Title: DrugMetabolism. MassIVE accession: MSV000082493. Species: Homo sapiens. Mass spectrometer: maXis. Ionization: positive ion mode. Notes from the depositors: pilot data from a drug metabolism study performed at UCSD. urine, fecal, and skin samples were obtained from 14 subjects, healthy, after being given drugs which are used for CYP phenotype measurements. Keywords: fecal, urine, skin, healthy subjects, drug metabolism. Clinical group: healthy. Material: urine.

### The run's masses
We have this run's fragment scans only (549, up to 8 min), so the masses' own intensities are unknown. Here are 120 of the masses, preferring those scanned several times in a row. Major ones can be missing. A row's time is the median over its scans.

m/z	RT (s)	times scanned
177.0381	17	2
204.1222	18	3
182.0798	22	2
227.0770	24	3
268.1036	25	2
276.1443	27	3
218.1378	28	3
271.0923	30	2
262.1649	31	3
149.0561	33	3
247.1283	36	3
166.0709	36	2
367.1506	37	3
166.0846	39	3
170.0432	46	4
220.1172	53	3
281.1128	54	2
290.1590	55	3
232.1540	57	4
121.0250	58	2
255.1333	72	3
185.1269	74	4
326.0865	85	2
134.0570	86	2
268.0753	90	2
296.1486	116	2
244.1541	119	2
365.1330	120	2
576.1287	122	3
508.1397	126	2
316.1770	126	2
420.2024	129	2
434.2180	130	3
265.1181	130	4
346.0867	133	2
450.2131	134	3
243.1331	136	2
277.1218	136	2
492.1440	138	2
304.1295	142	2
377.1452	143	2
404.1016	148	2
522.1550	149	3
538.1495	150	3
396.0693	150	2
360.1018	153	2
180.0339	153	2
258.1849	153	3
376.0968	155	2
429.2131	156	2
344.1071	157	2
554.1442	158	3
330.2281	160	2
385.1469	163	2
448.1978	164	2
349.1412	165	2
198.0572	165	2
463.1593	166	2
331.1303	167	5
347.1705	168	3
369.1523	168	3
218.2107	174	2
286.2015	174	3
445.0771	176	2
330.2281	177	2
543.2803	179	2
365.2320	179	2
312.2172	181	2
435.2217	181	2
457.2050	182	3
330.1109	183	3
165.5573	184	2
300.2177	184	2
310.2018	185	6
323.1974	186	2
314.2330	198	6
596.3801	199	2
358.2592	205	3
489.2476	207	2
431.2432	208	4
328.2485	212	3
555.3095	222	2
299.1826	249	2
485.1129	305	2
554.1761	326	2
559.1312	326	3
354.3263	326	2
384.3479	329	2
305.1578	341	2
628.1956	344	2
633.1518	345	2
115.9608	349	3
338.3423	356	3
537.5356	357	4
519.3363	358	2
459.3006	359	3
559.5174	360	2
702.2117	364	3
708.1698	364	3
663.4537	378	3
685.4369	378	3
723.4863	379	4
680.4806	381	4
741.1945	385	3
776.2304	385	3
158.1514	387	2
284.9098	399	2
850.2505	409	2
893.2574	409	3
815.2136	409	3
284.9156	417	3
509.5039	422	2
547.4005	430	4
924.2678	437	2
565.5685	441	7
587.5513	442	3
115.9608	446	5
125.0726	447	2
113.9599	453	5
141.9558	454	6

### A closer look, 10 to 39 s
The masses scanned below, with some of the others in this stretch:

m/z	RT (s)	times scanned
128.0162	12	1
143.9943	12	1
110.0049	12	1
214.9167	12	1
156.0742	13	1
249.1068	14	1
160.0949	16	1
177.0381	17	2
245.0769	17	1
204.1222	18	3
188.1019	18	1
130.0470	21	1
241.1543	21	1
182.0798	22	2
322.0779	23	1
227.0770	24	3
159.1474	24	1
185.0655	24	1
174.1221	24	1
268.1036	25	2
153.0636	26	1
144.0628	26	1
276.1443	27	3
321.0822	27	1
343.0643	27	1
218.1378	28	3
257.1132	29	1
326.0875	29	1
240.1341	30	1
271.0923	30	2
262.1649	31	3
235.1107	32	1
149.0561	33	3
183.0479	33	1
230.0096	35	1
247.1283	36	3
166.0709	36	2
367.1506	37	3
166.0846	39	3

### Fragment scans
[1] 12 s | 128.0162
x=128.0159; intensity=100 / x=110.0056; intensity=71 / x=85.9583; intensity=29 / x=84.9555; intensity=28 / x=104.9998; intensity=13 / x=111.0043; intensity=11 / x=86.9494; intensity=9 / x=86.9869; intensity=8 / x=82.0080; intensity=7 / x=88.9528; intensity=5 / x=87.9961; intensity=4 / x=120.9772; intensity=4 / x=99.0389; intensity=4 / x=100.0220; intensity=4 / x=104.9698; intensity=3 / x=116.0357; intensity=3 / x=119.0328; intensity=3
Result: Neutral losses: H2O to 110.0056. Assigned ions: 110.0056 C5H4NS+, 100.0220 C4H6NS+. Tentatively Pyrithione, On1ccccc1=S (C5H5NOS, [M+H]+).

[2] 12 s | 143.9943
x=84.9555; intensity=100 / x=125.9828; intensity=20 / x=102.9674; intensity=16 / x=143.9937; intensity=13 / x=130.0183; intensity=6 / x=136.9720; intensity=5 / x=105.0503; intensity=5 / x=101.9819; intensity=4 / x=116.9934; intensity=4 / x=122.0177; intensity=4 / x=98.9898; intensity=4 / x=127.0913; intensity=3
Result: Reads as inorganic or metal-containing ion.

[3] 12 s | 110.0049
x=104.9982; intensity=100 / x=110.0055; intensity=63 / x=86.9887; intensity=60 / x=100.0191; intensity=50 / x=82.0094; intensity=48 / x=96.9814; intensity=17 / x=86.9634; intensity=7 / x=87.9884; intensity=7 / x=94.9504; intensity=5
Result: Appears at about the same time as scan 1, and the two masses fit one molecule, C5H5NOS, as [M+H]+ there and [M+H-H2O]+ here. That would make the ion C5H4NS+.

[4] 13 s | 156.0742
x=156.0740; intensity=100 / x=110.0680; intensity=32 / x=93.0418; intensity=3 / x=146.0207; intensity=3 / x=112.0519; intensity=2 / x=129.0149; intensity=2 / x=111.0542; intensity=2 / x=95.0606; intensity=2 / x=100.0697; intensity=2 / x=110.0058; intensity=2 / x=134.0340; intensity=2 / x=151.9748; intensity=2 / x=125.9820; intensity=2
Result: Neutral losses: CH2O2 to 110.0680. No confident formula. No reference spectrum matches.

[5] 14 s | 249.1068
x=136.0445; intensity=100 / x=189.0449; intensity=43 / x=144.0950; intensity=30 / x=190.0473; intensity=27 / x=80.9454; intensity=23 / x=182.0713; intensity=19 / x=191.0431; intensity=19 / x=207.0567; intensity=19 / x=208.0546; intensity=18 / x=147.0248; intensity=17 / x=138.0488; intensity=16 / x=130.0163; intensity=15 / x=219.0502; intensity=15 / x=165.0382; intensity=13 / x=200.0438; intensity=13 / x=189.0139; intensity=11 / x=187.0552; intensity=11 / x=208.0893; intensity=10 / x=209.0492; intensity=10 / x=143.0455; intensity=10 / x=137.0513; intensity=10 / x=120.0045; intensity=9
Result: Best ion formula, uncertain: C8H14N6NaO2+. This scan alone may not settle the call. Some main peaks are unassigned, so the spectrum may be mixed.

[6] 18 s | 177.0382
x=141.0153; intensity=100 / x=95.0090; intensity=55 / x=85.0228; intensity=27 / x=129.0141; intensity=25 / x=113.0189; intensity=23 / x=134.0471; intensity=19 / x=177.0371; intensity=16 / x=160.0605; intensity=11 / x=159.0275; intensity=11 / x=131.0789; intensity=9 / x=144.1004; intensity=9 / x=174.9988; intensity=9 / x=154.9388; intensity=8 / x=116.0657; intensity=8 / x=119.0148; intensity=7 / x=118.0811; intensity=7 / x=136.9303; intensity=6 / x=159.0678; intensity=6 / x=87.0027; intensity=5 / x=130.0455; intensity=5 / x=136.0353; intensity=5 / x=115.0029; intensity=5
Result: Neutral losses: H2O to 159.0275. Composition C6H9O6+; not identified further. This scan alone may not settle the call. Some main peaks are unassigned, so the spectrum may be mixed.

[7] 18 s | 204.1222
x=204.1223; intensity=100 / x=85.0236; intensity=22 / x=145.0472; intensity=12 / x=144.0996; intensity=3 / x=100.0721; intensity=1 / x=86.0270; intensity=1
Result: Neutral losses: C3H9N to 145.0472, C2H4O2 to 144.0996. Fragment formulas: 145.0472 C6H9O4+, 144.0996 C7H14NO2+. Composition C9H18NO4+; not identified further.

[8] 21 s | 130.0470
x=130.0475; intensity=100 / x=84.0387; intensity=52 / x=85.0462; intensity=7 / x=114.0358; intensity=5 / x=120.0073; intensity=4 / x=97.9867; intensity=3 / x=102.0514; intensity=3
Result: Composition C3H9NNaO3+; not identified further. This scan alone may not settle the call.

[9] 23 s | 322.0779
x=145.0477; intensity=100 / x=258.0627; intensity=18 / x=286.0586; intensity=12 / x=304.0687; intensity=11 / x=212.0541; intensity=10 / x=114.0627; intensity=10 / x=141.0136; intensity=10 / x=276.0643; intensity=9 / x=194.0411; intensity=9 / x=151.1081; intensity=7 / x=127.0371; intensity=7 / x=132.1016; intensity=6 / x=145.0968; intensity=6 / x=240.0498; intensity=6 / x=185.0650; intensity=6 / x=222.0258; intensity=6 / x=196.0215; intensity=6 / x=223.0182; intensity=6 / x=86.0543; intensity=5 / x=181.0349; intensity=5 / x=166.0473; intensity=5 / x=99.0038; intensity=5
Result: Neutral losses: H2O to 304.0687, CH2O2 + H2O to 258.0627. Ion C11H16NO10+, likely [M+H]+ of C11H15NO10; structure open. Likely class: Carboxylic acids and derivatives. This scan alone may not settle the call.
Possible structures for C11H15NO10 [M+H]+ (probability): O=C(O)CCC(NC(=O)CC(O)(CC(=O)O)C(=O)O)C(=O)O, p=0.15; O=C(O)CCC(NC(=O)C(O)(CC(=O)O)CC(=O)O)C(=O)O, p=0.05; not listed, p=0.80

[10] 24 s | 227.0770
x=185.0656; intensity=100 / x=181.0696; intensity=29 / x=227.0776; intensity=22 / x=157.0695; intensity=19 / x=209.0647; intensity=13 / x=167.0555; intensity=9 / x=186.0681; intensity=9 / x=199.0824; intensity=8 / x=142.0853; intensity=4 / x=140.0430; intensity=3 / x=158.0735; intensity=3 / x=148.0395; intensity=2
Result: Neutral losses: H2O to 209.0647, C2H2O to 185.0656, CH2O2 to 181.0696. Assigned product ions: 185.0656 C6H9N4O3+, 181.0696 C7H9N4O2+. [M+H]+ of C8H10N4O4, probably 5-Acetylamino-6-formylamino-3-methyluracil, CC(=O)Nc1c(NC=O)[nH]c(=O)n(C)c1=O. Likely class: Organonitrogen compounds.
Possible structures for C8H10N4O4 [M+H]+ (probability): 5-Acetylamino-6-formylamino-3-methyluracil, CC(=O)Nc1c(NC=O)[nH]c(=O)n(C)c1=O, p=0.79; not listed, p=0.21

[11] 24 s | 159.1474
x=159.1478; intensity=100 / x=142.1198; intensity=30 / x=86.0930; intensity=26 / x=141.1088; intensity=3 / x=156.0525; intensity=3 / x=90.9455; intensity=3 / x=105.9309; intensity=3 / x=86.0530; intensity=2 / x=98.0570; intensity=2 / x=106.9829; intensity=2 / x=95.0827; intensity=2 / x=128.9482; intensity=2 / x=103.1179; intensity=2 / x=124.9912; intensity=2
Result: Neutral losses: NH3 to 142.1198. Best ion formula, uncertain: C8H19N2O+. This scan alone may not settle the call.

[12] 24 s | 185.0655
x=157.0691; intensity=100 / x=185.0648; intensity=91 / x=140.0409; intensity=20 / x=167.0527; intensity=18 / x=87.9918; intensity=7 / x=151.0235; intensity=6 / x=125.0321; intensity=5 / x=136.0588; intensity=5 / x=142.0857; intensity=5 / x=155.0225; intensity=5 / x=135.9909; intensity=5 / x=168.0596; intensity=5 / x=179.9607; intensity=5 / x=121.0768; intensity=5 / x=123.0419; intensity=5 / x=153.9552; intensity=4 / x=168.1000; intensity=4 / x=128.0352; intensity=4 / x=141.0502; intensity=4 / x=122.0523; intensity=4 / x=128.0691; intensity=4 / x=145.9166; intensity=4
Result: Neutral losses: CO to 157.0691. Composition C6H9N4O3+; not identified further. Possibly formed in the source.

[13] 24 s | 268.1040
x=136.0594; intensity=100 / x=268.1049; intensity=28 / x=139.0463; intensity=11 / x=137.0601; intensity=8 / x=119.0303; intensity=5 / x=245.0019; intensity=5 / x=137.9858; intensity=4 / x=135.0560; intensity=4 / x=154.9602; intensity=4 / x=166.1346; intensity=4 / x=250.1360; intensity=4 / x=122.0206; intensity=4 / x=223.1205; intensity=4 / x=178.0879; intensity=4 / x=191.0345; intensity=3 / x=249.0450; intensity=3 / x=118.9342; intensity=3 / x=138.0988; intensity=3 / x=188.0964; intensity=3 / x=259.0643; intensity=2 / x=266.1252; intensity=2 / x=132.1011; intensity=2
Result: Neutral losses: C5H8O4 to 136.0594. Ion C10H14N5O4+, likely [M+H]+ of C10H13N5O4; structure open. This scan alone may not settle the call.
Possible structures for C10H13N5O4 [M+H]+ (probability): Adenosine, Nc1ncnc2c1ncn2C1OC(CO)C(O)C1O, p=0.18; 2-(6-aminopurin-9-yl)-5-methoxyoxolane-3,4-diol, COC1OC(n2cnc3c(N)ncnc32)C(O)C1O, p=0.07; 2-(hydroxymethyl)-5-(2-imino-1H-purin-9-yl)oxolane-3,4-diol, N=c1nc2c(c[nH]1)ncn2C1OC(CO)C(O)C1O, p=0.03; not listed, p=0.72

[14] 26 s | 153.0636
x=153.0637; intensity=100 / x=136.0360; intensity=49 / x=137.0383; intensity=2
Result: Neutral losses: NH3 to 136.0360. Best ion formula, uncertain: C5H10N2NaO2+. This scan alone may not settle the call.

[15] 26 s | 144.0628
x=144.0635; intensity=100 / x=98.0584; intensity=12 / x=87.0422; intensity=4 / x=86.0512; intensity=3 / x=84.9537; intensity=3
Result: Assigned product ions: 98.0584 C3H9NNaO+, 87.0422 C4H7O2+. Best ion formula, uncertain: C4H11NNaO3+.

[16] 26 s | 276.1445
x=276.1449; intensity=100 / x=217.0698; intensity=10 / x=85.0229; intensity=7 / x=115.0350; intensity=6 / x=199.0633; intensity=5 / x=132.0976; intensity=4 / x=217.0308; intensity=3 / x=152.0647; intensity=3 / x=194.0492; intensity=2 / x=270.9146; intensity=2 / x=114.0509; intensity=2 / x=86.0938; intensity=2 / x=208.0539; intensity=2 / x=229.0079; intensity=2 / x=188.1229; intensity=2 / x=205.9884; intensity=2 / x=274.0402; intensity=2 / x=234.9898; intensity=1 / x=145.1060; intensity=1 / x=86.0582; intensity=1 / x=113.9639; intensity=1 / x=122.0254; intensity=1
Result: Neutral losses: C3H9N to 217.0698. Best ion formula, uncertain: C12H22NO6+. This scan alone may not settle the call.

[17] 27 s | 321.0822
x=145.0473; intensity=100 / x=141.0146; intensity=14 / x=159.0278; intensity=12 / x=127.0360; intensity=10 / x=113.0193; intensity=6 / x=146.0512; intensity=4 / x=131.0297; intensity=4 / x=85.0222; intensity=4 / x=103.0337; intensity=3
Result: Neutral losses: C6H10O5 to 159.0278, C6H8O6 to 145.0473. Fragments: 159.0278 C6H7O5+, 145.0473 C6H9O4+. Ion C12H17O10+, likely [M+H]+ of C12H16O10; structure open. Likely class: Organooxygen compounds.

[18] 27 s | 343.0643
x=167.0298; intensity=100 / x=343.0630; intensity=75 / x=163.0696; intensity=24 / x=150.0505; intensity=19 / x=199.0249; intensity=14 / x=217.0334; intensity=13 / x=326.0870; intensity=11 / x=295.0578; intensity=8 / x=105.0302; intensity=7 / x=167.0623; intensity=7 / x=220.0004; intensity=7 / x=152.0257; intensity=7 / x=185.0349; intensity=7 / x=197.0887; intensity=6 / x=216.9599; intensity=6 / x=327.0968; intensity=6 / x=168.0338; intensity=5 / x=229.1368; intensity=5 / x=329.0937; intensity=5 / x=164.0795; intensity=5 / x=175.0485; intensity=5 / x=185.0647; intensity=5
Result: Appears at about the same time as scan 17, and the two masses fit one molecule, C12H16O10, as [M+H]+ there and [M+Na]+ here. That would make the ion C12H16NaO10+.

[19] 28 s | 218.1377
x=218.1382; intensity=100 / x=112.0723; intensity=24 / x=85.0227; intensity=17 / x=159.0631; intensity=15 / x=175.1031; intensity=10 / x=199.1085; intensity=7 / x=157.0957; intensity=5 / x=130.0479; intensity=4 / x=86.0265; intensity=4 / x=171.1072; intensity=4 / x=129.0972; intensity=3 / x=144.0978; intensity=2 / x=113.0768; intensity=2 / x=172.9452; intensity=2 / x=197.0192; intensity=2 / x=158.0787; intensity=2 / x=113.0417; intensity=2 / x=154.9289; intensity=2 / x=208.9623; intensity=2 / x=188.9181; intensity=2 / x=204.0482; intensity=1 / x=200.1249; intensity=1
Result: Neutral losses: C3H9N to 159.0631. Assigned product ions: 159.0631 C7H11O4+, 130.0479 C5H8NO3+. Composition C10H20NO4+; not identified further.

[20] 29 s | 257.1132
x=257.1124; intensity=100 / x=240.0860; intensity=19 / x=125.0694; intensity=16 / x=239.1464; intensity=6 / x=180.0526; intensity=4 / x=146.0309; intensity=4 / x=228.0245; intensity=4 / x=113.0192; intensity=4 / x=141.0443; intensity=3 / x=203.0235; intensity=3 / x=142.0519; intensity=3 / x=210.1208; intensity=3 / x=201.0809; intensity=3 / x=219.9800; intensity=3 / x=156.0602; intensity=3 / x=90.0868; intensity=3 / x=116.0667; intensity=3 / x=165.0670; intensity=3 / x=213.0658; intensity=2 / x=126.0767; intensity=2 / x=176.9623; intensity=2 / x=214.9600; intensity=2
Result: Neutral losses: NH3 to 240.0860, C5H8O4 to 125.0694. Fragments: 240.0860 C11H14NO5+, 141.0443 C9H5N2+, 125.0694 C6H9N2O+. Ion C11H17N2O5+, likely [M+H]+ of C11H16N2O5; structure open.
Possible structures for C11H16N2O5 [M+H]+ (probability): 1-(beta-Ribofuranosyl)-1,4-dihydronicotinamide, NC(=O)C1=CN(C2OC(CO)C(O)C2O)C=CC1, p=0.49; Cc1cn(C2OC(CO)C(O)C2O)c(=O)nc1C, p=0.05; NCc1ccn(C2OC(CO)C(O)C2O)c(=O)c1, p=0.04; not listed, p=0.42

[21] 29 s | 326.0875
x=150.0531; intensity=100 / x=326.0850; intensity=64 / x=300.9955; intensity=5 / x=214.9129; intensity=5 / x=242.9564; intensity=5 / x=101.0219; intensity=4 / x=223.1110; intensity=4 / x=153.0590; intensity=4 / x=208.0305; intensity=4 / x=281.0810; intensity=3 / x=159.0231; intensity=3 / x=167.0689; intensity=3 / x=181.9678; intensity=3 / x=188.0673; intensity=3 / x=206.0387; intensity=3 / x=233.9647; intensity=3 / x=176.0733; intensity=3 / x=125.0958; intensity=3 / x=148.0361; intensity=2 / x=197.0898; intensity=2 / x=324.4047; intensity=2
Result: Neutral losses: C6H8O6 to 150.0531. Ion C14H16NO8+, likely [M+H]+ of C14H15NO8; structure open. Likely class: Organooxygen compounds. This scan alone may not settle the call.

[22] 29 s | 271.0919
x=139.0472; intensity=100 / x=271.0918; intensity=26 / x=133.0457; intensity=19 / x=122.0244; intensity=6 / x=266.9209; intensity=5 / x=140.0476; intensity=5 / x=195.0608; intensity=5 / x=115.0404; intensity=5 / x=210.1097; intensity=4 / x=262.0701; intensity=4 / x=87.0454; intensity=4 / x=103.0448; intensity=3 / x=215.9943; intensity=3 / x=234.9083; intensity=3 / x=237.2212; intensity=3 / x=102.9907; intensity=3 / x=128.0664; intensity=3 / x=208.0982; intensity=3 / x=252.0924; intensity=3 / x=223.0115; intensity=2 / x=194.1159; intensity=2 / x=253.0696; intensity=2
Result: Neutral losses: C5H8O4 to 139.0472. Ion C11H15N2O6+, likely [M+H]+ of C11H14N2O6; structure open. This scan alone may not settle the call.
Possible structures for C11H14N2O6 [M+H]+ (probability): 1 Beta-ribofuranosylpyridin-4-one 3-carboxamide, NC(=O)c1cn(C2OC(CO)C(O)C2O)ccc1=O, p=0.13; NC(=O)c1cccn(C2OC(CO)C(O)C2O)c1=O, p=0.05; not listed, p=0.82

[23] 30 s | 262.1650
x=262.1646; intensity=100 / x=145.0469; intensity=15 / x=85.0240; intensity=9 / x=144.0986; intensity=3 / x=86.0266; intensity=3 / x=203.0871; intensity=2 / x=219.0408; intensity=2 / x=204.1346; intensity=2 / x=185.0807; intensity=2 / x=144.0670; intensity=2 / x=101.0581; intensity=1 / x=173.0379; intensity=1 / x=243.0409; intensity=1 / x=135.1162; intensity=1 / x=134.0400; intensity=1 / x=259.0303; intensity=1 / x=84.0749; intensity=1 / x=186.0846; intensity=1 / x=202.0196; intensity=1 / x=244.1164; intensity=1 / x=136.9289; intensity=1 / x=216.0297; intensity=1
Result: Best ion formula, uncertain: C12H24NO5+. This scan alone may not settle the call.

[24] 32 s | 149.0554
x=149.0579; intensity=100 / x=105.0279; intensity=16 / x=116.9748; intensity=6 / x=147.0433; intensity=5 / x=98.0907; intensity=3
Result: Best ion formula, uncertain: C7H10NaO2+. This scan alone may not settle the call.

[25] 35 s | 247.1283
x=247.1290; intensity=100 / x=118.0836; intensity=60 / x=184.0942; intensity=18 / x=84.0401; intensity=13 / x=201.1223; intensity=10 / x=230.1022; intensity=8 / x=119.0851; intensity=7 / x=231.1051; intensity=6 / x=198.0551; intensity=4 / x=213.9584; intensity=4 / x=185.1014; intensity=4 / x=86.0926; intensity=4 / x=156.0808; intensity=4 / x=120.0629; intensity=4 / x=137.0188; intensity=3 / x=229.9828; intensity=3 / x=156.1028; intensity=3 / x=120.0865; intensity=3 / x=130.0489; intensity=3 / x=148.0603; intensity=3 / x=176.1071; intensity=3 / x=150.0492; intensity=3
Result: Neutral losses: NH3 to 230.1022, CH2O2 to 201.1223, C5H7NO3 to 118.0836. Assigned product ions: 230.1022 C10H16NO5+, 201.1223 C9H17N2O3+, 184.0942 C9H14NO3+, 156.1028 C8H14NO2+, 137.0188 C2H5N2O5+, 130.0489 C5H8NO3+. Composition C10H19N2O5+; not identified further.

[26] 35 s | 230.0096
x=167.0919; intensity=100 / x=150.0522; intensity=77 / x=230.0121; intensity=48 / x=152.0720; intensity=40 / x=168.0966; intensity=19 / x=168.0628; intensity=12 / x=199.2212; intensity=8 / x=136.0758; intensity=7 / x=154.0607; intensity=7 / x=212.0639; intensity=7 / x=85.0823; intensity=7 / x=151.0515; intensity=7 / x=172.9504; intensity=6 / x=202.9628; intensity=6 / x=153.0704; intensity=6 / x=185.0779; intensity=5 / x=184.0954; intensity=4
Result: Neutral losses: SO3 to 150.0522. Best ion formula, uncertain: C8H8NO5S+. This scan alone may not settle the call. Some main peaks are unassigned, so the spectrum may be mixed.

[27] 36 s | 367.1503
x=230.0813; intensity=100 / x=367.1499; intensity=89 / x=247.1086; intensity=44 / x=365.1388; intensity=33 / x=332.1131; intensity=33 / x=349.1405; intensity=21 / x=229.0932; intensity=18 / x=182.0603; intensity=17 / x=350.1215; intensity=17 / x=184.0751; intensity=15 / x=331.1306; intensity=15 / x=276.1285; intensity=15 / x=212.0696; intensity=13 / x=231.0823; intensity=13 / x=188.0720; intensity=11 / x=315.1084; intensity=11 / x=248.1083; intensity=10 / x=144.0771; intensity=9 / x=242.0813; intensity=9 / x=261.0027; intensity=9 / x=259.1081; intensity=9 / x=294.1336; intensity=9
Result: Neutral losses: NH3 to 350.1215, H2O to 349.1405, H2O + NH3 to 332.1131, 2 H2O to 331.1306. Assigned ions: 350.1215 C17H20NO7+, 349.1405 C17H21N2O6+, 332.1131 C17H18NO6+, 247.1086 C13H15N2O3+, 230.0813 C13H12NO3+, 182.0603 C12H8NO+. [M+H]+ of C17H22N2O7; a weak lead is Tryptophan 2-C-mannoside, NC(Cc1c(C2OC(CO)C(O)C(O)C2O)[nH]c2ccccc12)C(=O)O or something close to it.
Possible structures for C17H22N2O7 [M+H]+ (probability): Tryptophan 2-C-mannoside, NC(Cc1c(C2OC(CO)C(O)C(O)C2O)[nH]c2ccccc12)C(=O)O, p=0.38; O=C(O)C1Cc2c([nH]c3ccccc23)C(C(O)C(O)C(O)C(O)CO)N1, p=0.09; not listed, p=0.53

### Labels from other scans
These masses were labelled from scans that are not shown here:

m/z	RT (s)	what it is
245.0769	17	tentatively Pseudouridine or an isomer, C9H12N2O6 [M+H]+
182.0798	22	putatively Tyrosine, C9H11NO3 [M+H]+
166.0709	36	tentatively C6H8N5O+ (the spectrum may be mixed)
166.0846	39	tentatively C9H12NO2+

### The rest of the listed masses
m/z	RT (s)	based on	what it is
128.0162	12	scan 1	tentatively Pyrithione, C5H5NOS [M+H]+
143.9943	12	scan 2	probably an inorganic or metal-containing ion
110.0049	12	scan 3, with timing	probably [M+H-H2O]+ of the molecule that gives 128.0162 (tentatively Pyrithione)
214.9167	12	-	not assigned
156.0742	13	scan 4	not assigned
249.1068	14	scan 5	tentatively C8H14N6NaO2+ (the spectrum may be mixed)
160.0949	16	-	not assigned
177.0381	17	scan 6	probably C6H9O6+ (the spectrum may be mixed)
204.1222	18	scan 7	probably C9H18NO4+
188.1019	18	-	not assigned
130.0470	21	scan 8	probably C3H9NNaO3+
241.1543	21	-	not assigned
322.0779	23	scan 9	probably C11H15NO10 [M+H]+
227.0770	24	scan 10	likely 5-Acetylamino-6-formylamino-3-methyluracil, C8H10N4O4 [M+H]+
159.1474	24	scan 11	tentatively C8H19N2O+
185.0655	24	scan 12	probably C6H9N4O3+
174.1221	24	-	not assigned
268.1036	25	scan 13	probably C10H13N5O4 [M+H]+
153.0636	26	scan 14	tentatively C5H10N2NaO2+
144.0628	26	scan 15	tentatively C4H11NNaO3+
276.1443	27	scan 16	tentatively C12H22NO6+
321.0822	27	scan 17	probably C12H16O10 [M+H]+
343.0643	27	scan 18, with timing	probably [M+Na]+ of the molecule that gives 321.0822 (C12H16O10)
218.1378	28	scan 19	probably C10H20NO4+
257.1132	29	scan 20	probably C11H16N2O5 [M+H]+
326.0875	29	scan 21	probably C14H15NO8 [M+H]+
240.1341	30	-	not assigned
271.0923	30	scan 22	probably C11H14N2O6 [M+H]+
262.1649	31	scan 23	tentatively C12H24NO5+
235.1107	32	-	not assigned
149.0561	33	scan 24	tentatively C7H10NaO2+
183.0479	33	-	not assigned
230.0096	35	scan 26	tentatively C8H8NO5S+ (the spectrum may be mixed)
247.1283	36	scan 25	probably C10H19N2O5+
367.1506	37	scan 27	tentatively Tryptophan 2-C-mannoside or an isomer, C17H22N2O7 [M+H]+

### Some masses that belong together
- At 12 s, 2 masses probably come from one molecule, tentatively Pyrithione (C5H5NOS): 128.0162 [M+H]+ and 110.0049 [M+H-H2O]+.
- At 27 s, 2 masses probably come from one molecule, C12H16O10: 321.0822 [M+H]+ and 343.0643 [M+Na]+.